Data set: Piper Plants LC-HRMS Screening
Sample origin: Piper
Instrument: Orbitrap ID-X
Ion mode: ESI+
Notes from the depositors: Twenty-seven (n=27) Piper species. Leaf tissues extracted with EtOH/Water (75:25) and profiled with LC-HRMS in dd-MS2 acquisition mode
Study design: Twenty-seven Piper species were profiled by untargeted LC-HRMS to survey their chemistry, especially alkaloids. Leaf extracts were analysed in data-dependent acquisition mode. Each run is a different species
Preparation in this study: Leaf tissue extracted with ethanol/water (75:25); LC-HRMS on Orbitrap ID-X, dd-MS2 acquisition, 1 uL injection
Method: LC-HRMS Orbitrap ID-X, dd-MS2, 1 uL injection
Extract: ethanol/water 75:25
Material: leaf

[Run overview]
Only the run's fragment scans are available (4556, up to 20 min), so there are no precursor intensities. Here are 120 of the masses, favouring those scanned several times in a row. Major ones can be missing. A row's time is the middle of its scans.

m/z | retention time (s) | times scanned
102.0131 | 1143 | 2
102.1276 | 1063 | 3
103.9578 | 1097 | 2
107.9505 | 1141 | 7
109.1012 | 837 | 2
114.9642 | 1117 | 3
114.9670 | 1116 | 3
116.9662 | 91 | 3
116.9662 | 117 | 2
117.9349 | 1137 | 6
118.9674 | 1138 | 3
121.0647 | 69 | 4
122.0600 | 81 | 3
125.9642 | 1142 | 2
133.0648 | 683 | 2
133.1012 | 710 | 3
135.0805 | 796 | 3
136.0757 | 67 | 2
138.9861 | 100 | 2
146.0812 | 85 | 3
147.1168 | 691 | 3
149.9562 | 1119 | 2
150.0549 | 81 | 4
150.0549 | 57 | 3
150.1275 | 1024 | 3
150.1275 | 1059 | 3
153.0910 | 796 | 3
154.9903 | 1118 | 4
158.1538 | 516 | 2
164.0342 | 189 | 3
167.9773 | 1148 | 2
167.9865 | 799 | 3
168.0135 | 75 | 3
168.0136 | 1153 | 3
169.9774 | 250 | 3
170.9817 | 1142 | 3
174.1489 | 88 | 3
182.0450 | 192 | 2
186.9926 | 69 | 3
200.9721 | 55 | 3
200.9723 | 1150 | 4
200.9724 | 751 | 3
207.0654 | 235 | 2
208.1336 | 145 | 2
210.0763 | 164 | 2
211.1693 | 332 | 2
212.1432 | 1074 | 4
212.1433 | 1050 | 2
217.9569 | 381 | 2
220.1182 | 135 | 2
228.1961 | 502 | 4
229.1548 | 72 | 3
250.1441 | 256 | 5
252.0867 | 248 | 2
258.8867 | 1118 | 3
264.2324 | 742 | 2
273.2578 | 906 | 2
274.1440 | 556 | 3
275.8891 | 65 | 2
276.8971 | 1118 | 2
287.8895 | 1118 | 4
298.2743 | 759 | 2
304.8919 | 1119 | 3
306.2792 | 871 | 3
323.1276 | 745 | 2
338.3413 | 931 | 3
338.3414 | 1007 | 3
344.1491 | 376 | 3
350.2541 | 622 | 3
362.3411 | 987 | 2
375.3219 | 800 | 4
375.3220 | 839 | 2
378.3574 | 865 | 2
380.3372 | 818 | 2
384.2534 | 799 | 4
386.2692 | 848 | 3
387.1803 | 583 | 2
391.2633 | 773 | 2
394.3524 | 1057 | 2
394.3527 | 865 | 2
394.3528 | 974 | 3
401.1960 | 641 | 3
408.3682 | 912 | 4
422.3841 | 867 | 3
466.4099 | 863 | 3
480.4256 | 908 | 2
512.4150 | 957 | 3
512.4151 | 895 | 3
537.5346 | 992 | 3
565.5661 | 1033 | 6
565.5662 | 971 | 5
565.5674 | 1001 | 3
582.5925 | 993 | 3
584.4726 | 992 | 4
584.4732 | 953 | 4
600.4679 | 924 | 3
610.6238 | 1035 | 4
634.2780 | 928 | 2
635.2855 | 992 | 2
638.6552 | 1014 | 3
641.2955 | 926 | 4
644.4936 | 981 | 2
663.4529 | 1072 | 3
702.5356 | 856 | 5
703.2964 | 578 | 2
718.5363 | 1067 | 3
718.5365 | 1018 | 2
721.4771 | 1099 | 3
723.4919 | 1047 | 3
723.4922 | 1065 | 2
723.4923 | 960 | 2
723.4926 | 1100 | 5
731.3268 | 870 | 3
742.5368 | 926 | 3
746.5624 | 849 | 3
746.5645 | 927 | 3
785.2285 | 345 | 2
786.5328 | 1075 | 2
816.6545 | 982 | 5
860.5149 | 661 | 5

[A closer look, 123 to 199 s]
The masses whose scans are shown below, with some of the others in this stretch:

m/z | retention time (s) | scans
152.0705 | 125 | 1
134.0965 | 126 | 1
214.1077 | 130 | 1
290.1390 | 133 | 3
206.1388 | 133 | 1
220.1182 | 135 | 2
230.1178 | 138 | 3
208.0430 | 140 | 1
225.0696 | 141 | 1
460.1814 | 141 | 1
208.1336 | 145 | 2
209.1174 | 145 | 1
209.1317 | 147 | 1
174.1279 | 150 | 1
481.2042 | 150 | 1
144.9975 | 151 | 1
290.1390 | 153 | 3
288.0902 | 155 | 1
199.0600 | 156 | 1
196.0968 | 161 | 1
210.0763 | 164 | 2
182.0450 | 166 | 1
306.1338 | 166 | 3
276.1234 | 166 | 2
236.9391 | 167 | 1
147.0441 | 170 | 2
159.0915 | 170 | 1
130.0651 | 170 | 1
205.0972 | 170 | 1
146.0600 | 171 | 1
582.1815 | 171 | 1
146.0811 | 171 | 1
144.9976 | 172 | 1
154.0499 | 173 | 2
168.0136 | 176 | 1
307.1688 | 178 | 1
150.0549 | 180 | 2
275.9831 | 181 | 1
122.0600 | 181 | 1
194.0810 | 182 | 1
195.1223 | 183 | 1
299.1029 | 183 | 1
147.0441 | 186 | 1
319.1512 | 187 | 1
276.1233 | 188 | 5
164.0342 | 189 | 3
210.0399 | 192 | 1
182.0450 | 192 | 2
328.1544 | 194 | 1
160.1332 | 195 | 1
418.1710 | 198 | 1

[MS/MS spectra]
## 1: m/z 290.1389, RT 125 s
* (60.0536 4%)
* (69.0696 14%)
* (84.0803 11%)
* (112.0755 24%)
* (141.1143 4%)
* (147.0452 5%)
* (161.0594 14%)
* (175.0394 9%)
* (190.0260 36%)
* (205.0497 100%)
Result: [M+H]+ of C16H19NO4; a weak lead is COc1cc2c(cc1C=CC(=O)N1CCCCC1)OCO2 or something close to it. Estimated probability 0.52.
Peak assignments:
  m/z 69.0696 C5H9+
  m/z 84.0803 C5H10N+
  m/z 112.0755 C6H10NO+
  m/z 161.0594 C10H9O2+
  m/z 175.0394 C10H7O3+
  m/z 190.0260 C10H6O4+•
  m/z 205.0497 C11H9O4+ loss of C5H11N
Structure candidates for C16H19NO4 [M+H]+, most likely first:
  0.40 COc1cc2c(cc1C=CC(=O)N1CCCCC1)OCO2
  0.04 COc1cc(C=CC(=O)N2CCCCC2)cc2c1OCO2
  0.56 not listed

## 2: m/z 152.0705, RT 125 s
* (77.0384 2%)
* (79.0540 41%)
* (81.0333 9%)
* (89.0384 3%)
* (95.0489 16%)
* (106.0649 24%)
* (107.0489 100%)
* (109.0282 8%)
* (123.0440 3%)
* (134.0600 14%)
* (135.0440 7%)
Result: The ion is C8H10NO2+. Estimated probability 1.00.
Peak assignments:
  m/z 79.0540 C6H7+ loss of C2H3NO2
  m/z 81.0333 C5H5O+ loss of C3H5NO
  m/z 95.0489 C6H7O+ loss of C2H3NO
  m/z 106.0649 C7H8N+ loss of CH2O2
  m/z 107.0489 C7H7O+ loss of CH3NO
  m/z 109.0282 C6H5O2+ loss of C2H5N
  m/z 134.0600 C8H8NO+ loss of H2O
  m/z 135.0440 C8H7O2+ loss of NH3
Structure candidates for C8H11NO3 [M+H-H2O]+, most likely first:
  0.42 Norepinephrine, NCC(O)c1ccc(O)c(O)c1
  0.03 2-(2-amino-1-hydroxyethyl)benzene-1,4-diol, NCC(O)c1cc(O)ccc1O
  0.55 not listed

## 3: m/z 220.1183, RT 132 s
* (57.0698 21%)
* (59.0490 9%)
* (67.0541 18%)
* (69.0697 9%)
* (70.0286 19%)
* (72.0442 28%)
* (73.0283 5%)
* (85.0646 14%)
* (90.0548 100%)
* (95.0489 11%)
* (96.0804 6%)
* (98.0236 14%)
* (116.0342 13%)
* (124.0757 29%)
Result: Level 2: pantothenic acid | C9H17NO5 | [M+H]+ | CC(C)(CO)C(O)C(=O)NCCC(=O)O Regioisomers cannot be ruled out by MS2. Class: Organic oxygen compounds > Organooxygen compounds.
Peak assignments:
  m/z 57.0698 C4H9+
  m/z 59.0490 C3H7O+
  m/z 67.0541 C5H7+
  m/z 69.0697 C5H9+
  m/z 70.0286 C3H4NO+
  m/z 72.0442 C3H6NO+
  m/z 73.0283 C3H5O2+
  m/z 85.0646 C5H9O+
  m/z 90.0548 C3H8NO2+
  m/z 95.0489 C6H7O+
  m/z 96.0804 C6H10N+
  m/z 98.0236 C4H4NO2+
  m/z 116.0342 C4H6NO3+ (*C(=O)NCCC(=O)O)
  m/z 124.0757 C7H10NO+

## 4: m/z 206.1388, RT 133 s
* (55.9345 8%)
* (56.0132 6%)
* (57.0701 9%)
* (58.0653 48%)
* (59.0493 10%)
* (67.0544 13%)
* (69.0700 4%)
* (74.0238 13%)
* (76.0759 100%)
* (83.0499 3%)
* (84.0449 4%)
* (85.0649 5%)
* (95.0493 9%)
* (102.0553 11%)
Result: Formula C9H19NO4, ion [M+H]+. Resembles Dexpanthenol (CC(C)(CO)C(O)C(=O)NCCCO) but not peak for peak; possibly an isomer.
Peak assignments:
  m/z 56.0132 C2H2NO+
  m/z 57.0701 C4H9+
  m/z 58.0653 C3H8N+
  m/z 59.0493 C3H7O+
  m/z 67.0544 C5H7+
  m/z 69.0700 C5H9+
  m/z 74.0238 C2H4NO2+
  m/z 76.0759 C3H10NO+
  m/z 83.0499 C5H7O+
  m/z 84.0449 C4H6NO+
  m/z 85.0649 C5H9O+
  m/z 95.0493 C6H7O+
  m/z 102.0553 C4H8NO2+

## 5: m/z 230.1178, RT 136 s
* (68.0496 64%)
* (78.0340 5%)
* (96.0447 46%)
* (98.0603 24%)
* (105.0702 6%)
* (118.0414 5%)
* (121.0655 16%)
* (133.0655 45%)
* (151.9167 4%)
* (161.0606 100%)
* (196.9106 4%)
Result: Likely formula C14H15NO2 ([M+H]+, ion C14H16NO2+). Estimated probability 0.98. Likely class: Cinnamic acids and derivatives.
Peak assignments:
  m/z 68.0496 C4H6N+
  m/z 78.0340 C5H4N+
  m/z 96.0447 C5H6NO+
  m/z 98.0603 C5H8NO+
  m/z 105.0702 C8H9+
  m/z 121.0655 C8H9O+
  m/z 133.0655 C9H9O+ loss of C5H7NO
Structure candidates for C14H15NO2 [M+H]+, most likely first:
  0.10 COc1ccc(C=CC(=O)N2CC=CC2)cc1 (in silico)
  0.90 not listed

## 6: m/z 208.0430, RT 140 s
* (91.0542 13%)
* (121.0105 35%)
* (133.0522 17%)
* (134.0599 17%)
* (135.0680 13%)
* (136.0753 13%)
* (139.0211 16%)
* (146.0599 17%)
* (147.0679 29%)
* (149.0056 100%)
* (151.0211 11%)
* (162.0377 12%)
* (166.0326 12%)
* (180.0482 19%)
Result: The ion is C10H10NO2S+. Estimated probability 0.92.
Peak assignments:
  m/z 91.0542 C7H7+
  m/z 121.0105 C7H5S+ loss of C3H5NO2
  m/z 133.0522 C8H7NO+•
  m/z 134.0599 C8H8NO+ loss of C2H2OS
  m/z 135.0680 C8H9NO+•
  m/z 136.0753 C8H10NO+ loss of C2OS
  m/z 139.0211 C7H7OS+ loss of C3H3NO
  m/z 146.0599 C9H8NO+ loss of CH2OS
  m/z 147.0679 C9H9NO+•
  m/z 149.0056 C8H5OS+ loss of C2H5NO
  m/z 151.0211 C8H7OS+ loss of C2H3NO
  m/z 162.0377 C9H8NS+ loss of CH2O2
  m/z 166.0326 C8H8NOS+ loss of C2H2O
  m/z 180.0482 C9H10NOS+ loss of CO

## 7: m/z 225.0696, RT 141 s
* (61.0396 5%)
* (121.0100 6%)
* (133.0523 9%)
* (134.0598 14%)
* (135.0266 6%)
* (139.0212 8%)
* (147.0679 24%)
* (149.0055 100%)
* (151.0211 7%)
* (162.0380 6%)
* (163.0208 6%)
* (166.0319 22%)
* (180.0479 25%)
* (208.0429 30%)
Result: Likely formula C10H12N2O2S ([M+H]+, ion C10H13N2O2S+). Estimated probability 0.92.
Peak assignments:
  m/z 121.0100 C7H5S+
  m/z 134.0598 C8H8NO+ loss of C2H5NOS
  m/z 135.0266 C8H7S+ loss of C2H6N2O2
  m/z 139.0212 C7H7OS+ loss of C3H6N2O
  m/z 147.0679 C9H9NO+•
  m/z 149.0055 C8H5OS+ loss of C2H8N2O
  m/z 151.0211 C8H7OS+ loss of C2H6N2O
  m/z 163.0208 C9H7OS+ loss of CH6N2O
  m/z 166.0319 C8H8NOS+ loss of C2H5NO
  m/z 180.0479 C9H10NOS+ loss of CH3NO
  m/z 208.0429 C10H10NO2S+ loss of NH3
Structure candidates for C10H12N2O2S [M+H]+, most likely first:
  0.06 NCCc1cc(O)c2c(c1)SCC(=O)N2 (in silico)
  0.04 NCCc1cc(O)c2c(c1)SC(=O)CN2 (in silico)
  0.03 NCCc1ccc(O)c2c1SC(C=O)N2
  0.03 NCCc1ccc(O)c2c1SCC(=O)N2 (in silico)
  0.84 not listed

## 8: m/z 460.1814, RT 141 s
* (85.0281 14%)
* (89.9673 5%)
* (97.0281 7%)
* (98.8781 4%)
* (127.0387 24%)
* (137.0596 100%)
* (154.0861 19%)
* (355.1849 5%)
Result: The ion is C20H30NO11+. Estimated probability 1.00.
Peak assignments:
  m/z 85.0281 C4H5O2+
  m/z 97.0281 C5H5O2+
  m/z 127.0387 C6H7O3+
  m/z 137.0596 C8H9O2+
  m/z 154.0861 C8H12NO2+

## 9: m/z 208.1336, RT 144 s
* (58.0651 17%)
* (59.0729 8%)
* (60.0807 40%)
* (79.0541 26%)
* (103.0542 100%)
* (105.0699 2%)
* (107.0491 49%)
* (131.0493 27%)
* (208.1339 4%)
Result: Neutral formula C12H17NO2 ([M+H]+); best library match Phenylalanine betaine, SMILES C[N+](C)(C)C(Cc1ccccc1)C(=O)[O-]. Class: Carboxylic acids and derivatives.
Peak assignments:
  m/z 58.0651 C3H8N+
  m/z 60.0807 C3H10N+ protonated trimethylamine
  m/z 79.0541 C6H7+ (*c1ccccc1)
  m/z 103.0542 C8H7+
  m/z 107.0491 C7H7O+
  m/z 131.0493 C9H7O+
  m/z 208.1339 precursor

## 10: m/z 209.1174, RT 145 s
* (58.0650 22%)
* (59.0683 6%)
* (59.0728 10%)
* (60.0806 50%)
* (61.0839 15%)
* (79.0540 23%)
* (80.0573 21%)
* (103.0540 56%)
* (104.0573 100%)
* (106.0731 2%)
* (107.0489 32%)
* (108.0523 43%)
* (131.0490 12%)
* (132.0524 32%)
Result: Likely formula C12H16O3 ([M+H]+, ion C12H17O3+). Much of the strong signal is not assigned to this ion.

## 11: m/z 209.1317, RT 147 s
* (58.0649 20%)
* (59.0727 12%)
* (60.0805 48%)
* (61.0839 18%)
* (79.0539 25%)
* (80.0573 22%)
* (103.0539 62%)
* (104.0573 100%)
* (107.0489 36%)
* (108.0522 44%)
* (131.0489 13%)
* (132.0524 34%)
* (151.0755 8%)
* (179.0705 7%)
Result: Ranked ion formulas (unconfirmed): C8H21N2O2S+ 0.37. Low-mass fragments fit 103.0539 C8H7+, 79.0539 C6H7+, 60.0805 C3H10N+, 58.0649 C3H8N+.

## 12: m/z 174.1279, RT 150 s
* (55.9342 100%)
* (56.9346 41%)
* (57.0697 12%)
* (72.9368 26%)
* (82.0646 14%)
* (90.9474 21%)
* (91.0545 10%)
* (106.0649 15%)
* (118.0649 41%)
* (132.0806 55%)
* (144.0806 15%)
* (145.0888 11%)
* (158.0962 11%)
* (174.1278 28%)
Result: Likely formula C12H15N ([M+H]+, ion C12H16N+).

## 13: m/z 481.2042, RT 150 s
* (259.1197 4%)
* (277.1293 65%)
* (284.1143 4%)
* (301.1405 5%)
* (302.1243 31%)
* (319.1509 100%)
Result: Losses from the precursor: C6H10O5 to 319.1509.

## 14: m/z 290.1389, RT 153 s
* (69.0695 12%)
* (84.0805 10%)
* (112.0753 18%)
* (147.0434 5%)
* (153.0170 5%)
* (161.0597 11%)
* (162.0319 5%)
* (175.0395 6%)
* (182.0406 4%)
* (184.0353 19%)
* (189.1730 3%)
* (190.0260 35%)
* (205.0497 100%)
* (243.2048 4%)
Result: [M+H]+ of C16H19NO4; a weak lead is COc1cc2c(cc1C=CC(=O)N1CCCCC1)OCO2 or something close to it. Estimated probability 0.52.
Peak assignments:
  m/z 69.0695 C5H9+
  m/z 84.0805 C5H10N+
  m/z 112.0753 C6H10NO+
  m/z 147.0434 C9H7O2+
  m/z 153.0170 C7H5O4+
  m/z 161.0597 C10H9O2+
  m/z 175.0395 C10H7O3+
  m/z 190.0260 C10H6O4+•
  m/z 205.0497 C11H9O4+ loss of C5H11N
Structure candidates for C16H19NO4 [M+H]+, most likely first:
  0.40 COc1cc2c(cc1C=CC(=O)N1CCCCC1)OCO2
  0.04 COc1cc(C=CC(=O)N2CCCCC2)cc2c1OCO2
  0.56 not listed

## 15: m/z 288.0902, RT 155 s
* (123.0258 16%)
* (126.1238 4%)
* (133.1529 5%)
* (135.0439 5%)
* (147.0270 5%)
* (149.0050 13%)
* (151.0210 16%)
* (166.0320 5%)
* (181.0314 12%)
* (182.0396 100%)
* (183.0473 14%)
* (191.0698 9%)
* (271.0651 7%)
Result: The ion is C12H18NO5S+. Estimated probability 0.91. Likely class: Phenols.
Peak assignments:
  m/z 123.0258 C7H7S+
  m/z 135.0439 C8H7O2+
  m/z 147.0270 C9H7S+
  m/z 149.0050 C8H5OS+
  m/z 151.0210 C8H7OS+
  m/z 166.0320 C8H8NOS+
  m/z 181.0314 C9H9O2S+
  m/z 182.0396 C9H10O2S+•
  m/z 183.0473 C9H11O2S+
  m/z 191.0698 C11H11O3+

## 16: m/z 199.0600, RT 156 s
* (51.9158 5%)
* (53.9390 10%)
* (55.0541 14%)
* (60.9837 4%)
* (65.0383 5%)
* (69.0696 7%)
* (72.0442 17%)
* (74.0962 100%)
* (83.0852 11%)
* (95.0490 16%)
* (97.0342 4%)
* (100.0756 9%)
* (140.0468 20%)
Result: Best ion formula, uncertain: C9H11O5+. The call may need more than this one scan. Much of the strong signal is not assigned to this ion.

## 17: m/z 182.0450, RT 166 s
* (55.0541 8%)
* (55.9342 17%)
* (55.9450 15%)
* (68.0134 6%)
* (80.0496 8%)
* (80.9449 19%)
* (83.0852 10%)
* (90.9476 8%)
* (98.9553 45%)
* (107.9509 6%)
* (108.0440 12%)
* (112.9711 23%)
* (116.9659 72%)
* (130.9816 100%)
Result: Best ion formula, uncertain: C8H8NO4+. This ion alone may not settle the call. Much of the strong signal is not assigned to this ion.

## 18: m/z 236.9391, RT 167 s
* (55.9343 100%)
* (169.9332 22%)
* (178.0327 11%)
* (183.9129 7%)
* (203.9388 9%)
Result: Reads as inorganic or metal-containing ion. Estimated probability 0.80.

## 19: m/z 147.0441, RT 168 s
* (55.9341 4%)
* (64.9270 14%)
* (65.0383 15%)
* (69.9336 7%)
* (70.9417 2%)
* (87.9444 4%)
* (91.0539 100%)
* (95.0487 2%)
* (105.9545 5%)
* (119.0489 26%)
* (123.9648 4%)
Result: The ion is C9H7O2+. Estimated probability 1.00.
Peak assignments:
  m/z 65.0383 C5H5+ loss of C4H2O2
  m/z 91.0539 C7H7+ loss of C2O2
  m/z 119.0489 C8H7O+ loss of CO

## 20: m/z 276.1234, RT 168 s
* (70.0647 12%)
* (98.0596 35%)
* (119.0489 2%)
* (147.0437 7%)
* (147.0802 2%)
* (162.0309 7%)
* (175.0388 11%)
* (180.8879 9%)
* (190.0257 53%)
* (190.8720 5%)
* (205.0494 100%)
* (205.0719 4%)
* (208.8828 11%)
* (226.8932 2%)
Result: Likely formula C15H17NO4 ([M+H]+, ion C15H18NO4+). Estimated probability 0.99.
Peak assignments:
  m/z 70.0647 C4H8N+
  m/z 98.0596 C5H8NO+
  m/z 147.0437 C9H7O2+
  m/z 175.0388 C10H7O3+
  m/z 190.0257 C10H6O4+•
  m/z 205.0494 C11H9O4+ loss of C4H9N
Structure candidates for C15H17NO4 [M+H]+, most likely first:
  0.49 COc1cc2c(cc1C=CC(=O)N1CCCC1)OCO2
  0.05 COc1cc(C=CC(=O)N2CCCC2)cc2c1OCO2
  0.46 not listed

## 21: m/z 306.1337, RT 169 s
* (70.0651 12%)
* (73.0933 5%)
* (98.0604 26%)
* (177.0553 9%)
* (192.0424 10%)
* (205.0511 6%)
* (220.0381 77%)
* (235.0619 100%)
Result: The ion is C16H20NO5+.

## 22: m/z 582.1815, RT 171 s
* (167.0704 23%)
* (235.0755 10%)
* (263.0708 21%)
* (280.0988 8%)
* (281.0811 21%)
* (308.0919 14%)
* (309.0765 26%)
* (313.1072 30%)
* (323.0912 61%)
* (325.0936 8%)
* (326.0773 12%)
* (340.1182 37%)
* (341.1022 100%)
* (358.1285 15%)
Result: Best ion formula, uncertain: C26H32NO14+. Estimated probability 0.76.
Peak assignments:
  m/z 167.0704 C9H11O3+
  m/z 235.0755 C16H11O2+
  m/z 281.0811 C17H13O4+
  m/z 308.0919 C18H14NO4+
  m/z 309.0765 C21H11NO2+•
  m/z 313.1072 C18H17O5+
  m/z 323.0912 C19H15O5+
  m/z 326.0773 C18H14O6+•
  m/z 340.1182 C19H18NO5+
  m/z 341.1022 C19H17O6+
  m/z 358.1285 C19H20NO6+

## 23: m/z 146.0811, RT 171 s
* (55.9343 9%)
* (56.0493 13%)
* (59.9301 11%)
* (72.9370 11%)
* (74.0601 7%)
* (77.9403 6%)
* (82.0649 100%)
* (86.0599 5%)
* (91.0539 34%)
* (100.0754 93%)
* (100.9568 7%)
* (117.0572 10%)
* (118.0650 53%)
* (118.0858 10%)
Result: [M+H]+ of C6H11NO3; best candidate, uncertain: CN1CC(O)CC1C(=O)O. Estimated probability 0.57. Likely class: Carboxylic acids and derivatives. This scan alone may not settle the call.
Peak assignments:
  m/z 56.0493 C3H6N+ loss of C3H6O3
  m/z 74.0601 C3H8NO+ loss of C3H4O2
  m/z 82.0649 C5H8N+ loss of CH2O2 + H2O
  m/z 86.0599 C4H8NO+ loss of C2H4O2
  m/z 100.0754 C5H10NO+ loss of CH2O2
  m/z 118.0858 C5H12NO2+ loss of CO
Structure candidates for C6H11NO3 [M+H]+, most likely first:
  0.57 CN1CC(O)CC1C(=O)O
  0.06 O=C(O)C1CCC(O)CN1
  0.03 (4-hydroxy-1-methylpyrrolidin-2-yl) formate, CN1CC(O)CC1OC=O
  0.34 not listed

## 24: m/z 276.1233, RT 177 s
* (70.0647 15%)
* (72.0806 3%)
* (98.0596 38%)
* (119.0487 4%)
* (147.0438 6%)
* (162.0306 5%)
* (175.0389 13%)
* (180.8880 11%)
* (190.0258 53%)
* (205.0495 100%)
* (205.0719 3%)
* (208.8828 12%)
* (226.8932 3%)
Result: Likely formula C15H17NO4 ([M+H]+, ion C15H18NO4+). Estimated probability 0.99.
Peak assignments:
  m/z 70.0647 C4H8N+
  m/z 98.0596 C5H8NO+
  m/z 147.0438 C9H7O2+
  m/z 175.0389 C10H7O3+
  m/z 190.0258 C10H6O4+•
  m/z 205.0495 C11H9O4+ loss of C4H9N
Structure candidates for C15H17NO4 [M+H]+, most likely first:
  0.49 COc1cc2c(cc1C=CC(=O)N1CCCC1)OCO2
  0.05 COc1cc(C=CC(=O)N2CCCC2)cc2c1OCO2
  0.46 not listed

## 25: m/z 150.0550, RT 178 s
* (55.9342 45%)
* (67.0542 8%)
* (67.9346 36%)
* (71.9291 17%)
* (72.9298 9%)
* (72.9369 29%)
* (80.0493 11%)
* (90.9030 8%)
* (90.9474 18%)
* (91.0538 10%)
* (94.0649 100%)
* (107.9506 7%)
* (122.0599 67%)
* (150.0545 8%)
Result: The ion is C8H8NO2+. Estimated probability 1.00.
Peak assignments:
  m/z 67.0542 C5H7+ loss of C3HNO2
  m/z 80.0493 C5H6N+ loss of C3H2O2
  m/z 91.0538 C7H7+ loss of CHNO2
  m/z 94.0649 C6H8N+ loss of C2O2
  m/z 122.0599 C7H8NO+ loss of CO
  m/z 150.0545 precursor

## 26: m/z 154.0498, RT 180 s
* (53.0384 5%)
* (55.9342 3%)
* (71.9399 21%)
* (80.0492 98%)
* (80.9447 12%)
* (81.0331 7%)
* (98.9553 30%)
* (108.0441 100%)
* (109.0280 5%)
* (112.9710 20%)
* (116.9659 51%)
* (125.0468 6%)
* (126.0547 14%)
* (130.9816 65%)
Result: Likely formula C7H7NO3 ([M+H]+, ion C7H8NO3+). Estimated probability 0.90.
Peak assignments:
  m/z 53.0384 C4H5+
  m/z 80.0492 C5H6N+ loss of C2H2O3
  m/z 81.0331 C5H5O+ loss of C2H3NO2
  m/z 108.0441 C6H6NO+ loss of CH2O2
  m/z 109.0280 C6H5O2+ loss of CH3NO
  m/z 126.0547 C6H8NO2+ loss of CO
Structure candidates for C7H7NO3 [M+H]+, most likely first:
  0.18 N-(3,4-dihydroxyphenyl)formamide, O=CNc1ccc(O)c(O)c1
  0.03 N-(2,3-dihydroxyphenyl)formamide, O=CNc1cccc(O)c1O
  0.79 not listed

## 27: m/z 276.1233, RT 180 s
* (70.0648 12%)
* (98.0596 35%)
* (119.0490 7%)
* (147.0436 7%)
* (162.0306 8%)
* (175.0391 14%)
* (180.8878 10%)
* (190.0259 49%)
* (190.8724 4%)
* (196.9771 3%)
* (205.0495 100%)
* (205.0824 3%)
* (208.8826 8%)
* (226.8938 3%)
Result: Likely formula C15H17NO4 ([M+H]+, ion C15H18NO4+). Estimated probability 0.99.
Peak assignments:
  m/z 70.0648 C4H8N+
  m/z 98.0596 C5H8NO+
  m/z 119.0490 C8H7O+
  m/z 147.0436 C9H7O2+
  m/z 175.0391 C10H7O3+
  m/z 190.0259 C10H6O4+•
  m/z 205.0495 C11H9O4+ loss of C4H9N
Structure candidates for C15H17NO4 [M+H]+, most likely first:
  0.49 COc1cc2c(cc1C=CC(=O)N1CCCC1)OCO2
  0.05 COc1cc(C=CC(=O)N2CCCC2)cc2c1OCO2
  0.46 not listed

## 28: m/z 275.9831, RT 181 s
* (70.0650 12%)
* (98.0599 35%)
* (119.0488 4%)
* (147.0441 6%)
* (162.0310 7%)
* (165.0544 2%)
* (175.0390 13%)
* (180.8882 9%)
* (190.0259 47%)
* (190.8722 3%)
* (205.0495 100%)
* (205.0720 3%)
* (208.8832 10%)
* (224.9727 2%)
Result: Low-mass fragments fit 70.0650 C4H8N+.

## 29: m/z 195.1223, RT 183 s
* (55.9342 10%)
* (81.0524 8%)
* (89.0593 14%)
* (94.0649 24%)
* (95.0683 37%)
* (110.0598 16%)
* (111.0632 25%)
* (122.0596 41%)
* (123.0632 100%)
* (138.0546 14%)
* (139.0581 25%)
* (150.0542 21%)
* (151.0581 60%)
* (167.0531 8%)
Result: Low-mass fragments fit 122.0596 C7H8NO+, 110.0598 C6H8NO+, 94.0649 C6H8N+, 89.0593 C4H9O2+.

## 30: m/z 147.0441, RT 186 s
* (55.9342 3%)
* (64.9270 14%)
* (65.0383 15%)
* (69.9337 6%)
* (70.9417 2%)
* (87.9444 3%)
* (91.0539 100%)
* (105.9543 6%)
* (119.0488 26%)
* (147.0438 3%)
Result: The ion is C9H7O2+. Estimated probability 1.00.
Peak assignments:
  m/z 65.0383 C5H5+ loss of C4H2O2
  m/z 91.0539 C7H7+ loss of C2O2
  m/z 119.0488 C8H7O+ loss of CO
  m/z 147.0438 precursor

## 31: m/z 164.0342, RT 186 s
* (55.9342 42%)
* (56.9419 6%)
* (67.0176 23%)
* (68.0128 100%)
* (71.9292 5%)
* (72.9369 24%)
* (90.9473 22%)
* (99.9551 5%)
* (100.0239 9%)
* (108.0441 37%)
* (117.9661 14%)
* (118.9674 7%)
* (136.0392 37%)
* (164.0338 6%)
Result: The ion is C8H6NO3+. Estimated probability 0.92.
Peak assignments:
  m/z 67.0176 C4H3O+ loss of C4H3NO2
  m/z 68.0128 C3H2NO+ loss of C5H4O2
  m/z 108.0441 C6H6NO+ loss of C2O2
  m/z 136.0392 C7H6NO2+ loss of CO
  m/z 164.0338 precursor

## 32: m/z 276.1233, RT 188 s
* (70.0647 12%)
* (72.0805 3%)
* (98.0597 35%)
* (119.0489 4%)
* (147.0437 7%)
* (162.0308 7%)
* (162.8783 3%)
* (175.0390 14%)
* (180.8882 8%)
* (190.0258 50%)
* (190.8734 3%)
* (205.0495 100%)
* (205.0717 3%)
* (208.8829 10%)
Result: Likely formula C15H17NO4 ([M+H]+, ion C15H18NO4+). Estimated probability 0.99.
Peak assignments:
  m/z 70.0647 C4H8N+
  m/z 98.0597 C5H8NO+
  m/z 147.0437 C9H7O2+
  m/z 175.0390 C10H7O3+
  m/z 190.0258 C10H6O4+•
  m/z 205.0495 C11H9O4+ loss of C4H9N
Structure candidates for C15H17NO4 [M+H]+, most likely first:
  0.49 COc1cc2c(cc1C=CC(=O)N1CCCC1)OCO2
  0.05 COc1cc(C=CC(=O)N2CCCC2)cc2c1OCO2
  0.46 not listed

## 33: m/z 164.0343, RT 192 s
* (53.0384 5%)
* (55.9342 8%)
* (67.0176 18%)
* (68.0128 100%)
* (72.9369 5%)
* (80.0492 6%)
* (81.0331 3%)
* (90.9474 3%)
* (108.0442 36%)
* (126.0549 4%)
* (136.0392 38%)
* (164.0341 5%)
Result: The ion is C8H6NO3+. Estimated probability 1.00.
Peak assignments:
  m/z 67.0176 C4H3O+ loss of C4H3NO2
  m/z 68.0128 C3H2NO+ loss of C5H4O2
  m/z 80.0492 C5H6N+ loss of C3O3
  m/z 108.0442 C6H6NO+ loss of C2O2
  m/z 136.0392 C7H6NO2+ loss of CO
  m/z 164.0341 precursor

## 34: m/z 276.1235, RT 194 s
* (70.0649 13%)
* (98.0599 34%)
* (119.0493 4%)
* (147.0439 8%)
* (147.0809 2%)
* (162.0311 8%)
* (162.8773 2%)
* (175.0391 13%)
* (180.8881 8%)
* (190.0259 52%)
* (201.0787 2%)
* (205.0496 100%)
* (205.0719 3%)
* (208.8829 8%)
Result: Likely formula C15H17NO4 ([M+H]+, ion C15H18NO4+). Estimated probability 0.99.
Peak assignments:
  m/z 70.0649 C4H8N+
  m/z 98.0599 C5H8NO+
  m/z 119.0493 C8H7O+
  m/z 147.0439 C9H7O2+
  m/z 175.0391 C10H7O3+
  m/z 190.0259 C10H6O4+•
  m/z 205.0496 C11H9O4+ loss of C4H9N
Structure candidates for C15H17NO4 [M+H]+, most likely first:
  0.49 COc1cc2c(cc1C=CC(=O)N1CCCC1)OCO2
  0.05 COc1cc(C=CC(=O)N2CCCC2)cc2c1OCO2
  0.46 not listed

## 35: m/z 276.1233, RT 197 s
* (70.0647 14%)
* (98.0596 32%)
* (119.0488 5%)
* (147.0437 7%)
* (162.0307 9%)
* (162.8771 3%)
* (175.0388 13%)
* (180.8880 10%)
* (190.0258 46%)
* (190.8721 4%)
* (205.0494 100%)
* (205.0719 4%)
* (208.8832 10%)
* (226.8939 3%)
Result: Likely formula C15H17NO4 ([M+H]+, ion C15H18NO4+). Estimated probability 0.99.
Peak assignments:
  m/z 70.0647 C4H8N+
  m/z 98.0596 C5H8NO+
  m/z 119.0488 C8H7O+
  m/z 147.0437 C9H7O2+
  m/z 175.0388 C10H7O3+
  m/z 190.0258 C10H6O4+•
  m/z 205.0494 C11H9O4+ loss of C4H9N
Structure candidates for C15H17NO4 [M+H]+, most likely first:
  0.49 COc1cc2c(cc1C=CC(=O)N1CCCC1)OCO2
  0.05 COc1cc(C=CC(=O)N2CCCC2)cc2c1OCO2
  0.46 not listed

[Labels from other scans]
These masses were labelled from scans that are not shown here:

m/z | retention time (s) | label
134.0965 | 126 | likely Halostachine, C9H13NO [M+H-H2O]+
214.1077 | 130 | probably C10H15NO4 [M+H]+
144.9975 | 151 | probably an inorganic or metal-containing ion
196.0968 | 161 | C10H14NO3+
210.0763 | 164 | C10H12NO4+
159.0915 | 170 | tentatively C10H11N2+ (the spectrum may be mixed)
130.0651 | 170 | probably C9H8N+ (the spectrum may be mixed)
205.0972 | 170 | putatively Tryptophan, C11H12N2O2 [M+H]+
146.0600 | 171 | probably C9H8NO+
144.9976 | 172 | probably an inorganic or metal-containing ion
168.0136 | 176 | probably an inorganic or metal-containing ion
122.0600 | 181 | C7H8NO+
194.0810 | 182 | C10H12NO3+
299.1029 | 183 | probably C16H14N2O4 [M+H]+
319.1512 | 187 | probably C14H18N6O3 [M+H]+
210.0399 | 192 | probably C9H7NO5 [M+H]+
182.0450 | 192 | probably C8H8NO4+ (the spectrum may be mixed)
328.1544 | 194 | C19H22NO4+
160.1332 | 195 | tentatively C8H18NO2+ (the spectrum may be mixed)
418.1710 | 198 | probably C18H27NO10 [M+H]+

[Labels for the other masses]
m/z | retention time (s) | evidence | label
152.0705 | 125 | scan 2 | C8H10NO2+
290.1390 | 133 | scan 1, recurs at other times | tentatively COc1cc2c(cc1C=CC(=O)N1CCCCC1)OCO2 or an isomer, C16H19NO4 [M+H]+ (perhaps background, or a peak's tail)
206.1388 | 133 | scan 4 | tentatively Dexpanthenol or an isomer, C9H19NO4 [M+H]+
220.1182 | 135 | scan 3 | putatively pantothenic acid, C9H17NO5 [M+H]+
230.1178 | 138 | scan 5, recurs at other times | probably C14H15NO2 [M+H]+ (perhaps background, or a peak's tail)
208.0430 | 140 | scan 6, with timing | probably [M+H-NH3]+ of the molecule that gives 225.0696 (C10H12N2O2S)
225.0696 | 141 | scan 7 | probably C10H12N2O2S [M+H]+
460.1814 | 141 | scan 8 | C20H30NO11+
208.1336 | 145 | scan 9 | putatively Phenylalanine betaine, C12H17NO2 [M+H]+
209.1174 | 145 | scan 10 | probably C12H16O3 [M+H]+ (the spectrum may be mixed)
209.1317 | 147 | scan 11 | unknown
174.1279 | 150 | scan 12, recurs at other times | probably C12H15N [M+H]+ (perhaps background, or a peak's tail)
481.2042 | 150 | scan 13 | unknown
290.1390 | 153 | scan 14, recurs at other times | tentatively COc1cc2c(cc1C=CC(=O)N1CCCCC1)OCO2 or an isomer, C16H19NO4 [M+H]+ (perhaps background, or a peak's tail)
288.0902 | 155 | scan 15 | C12H18NO5S+
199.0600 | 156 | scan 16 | tentatively C9H11O5+ (the spectrum may be mixed)
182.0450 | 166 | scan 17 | tentatively C8H8NO4+ (the spectrum may be mixed)
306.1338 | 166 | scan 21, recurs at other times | probably C16H20NO5+ (perhaps background, or a peak's tail)
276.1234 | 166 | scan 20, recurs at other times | probably C15H17NO4 [M+H]+ (perhaps background, or a peak's tail)
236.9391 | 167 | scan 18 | probably an inorganic or metal-containing ion
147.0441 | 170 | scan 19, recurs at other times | C9H7O2+ (perhaps background, or a peak's tail)
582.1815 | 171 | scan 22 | tentatively C26H32NO14+
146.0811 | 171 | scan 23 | tentatively CN1CC(O)CC1C(=O)O, C6H11NO3 [M+H]+
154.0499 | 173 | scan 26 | probably C7H7NO3 [M+H]+
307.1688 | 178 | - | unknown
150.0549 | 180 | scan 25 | C8H8NO2+
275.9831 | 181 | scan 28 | unknown
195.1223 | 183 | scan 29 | unknown
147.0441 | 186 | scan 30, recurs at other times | C9H7O2+ (perhaps background, or a peak's tail)
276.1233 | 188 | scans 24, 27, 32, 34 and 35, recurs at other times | probably C15H17NO4 [M+H]+ (perhaps background, or a peak's tail)
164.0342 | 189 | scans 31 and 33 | C8H6NO3+

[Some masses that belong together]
- At 141 s, 2 masses probably come from one molecule, C10H12N2O2S: 225.0696 [M+H]+ and 208.0430 [M+H-NH3]+.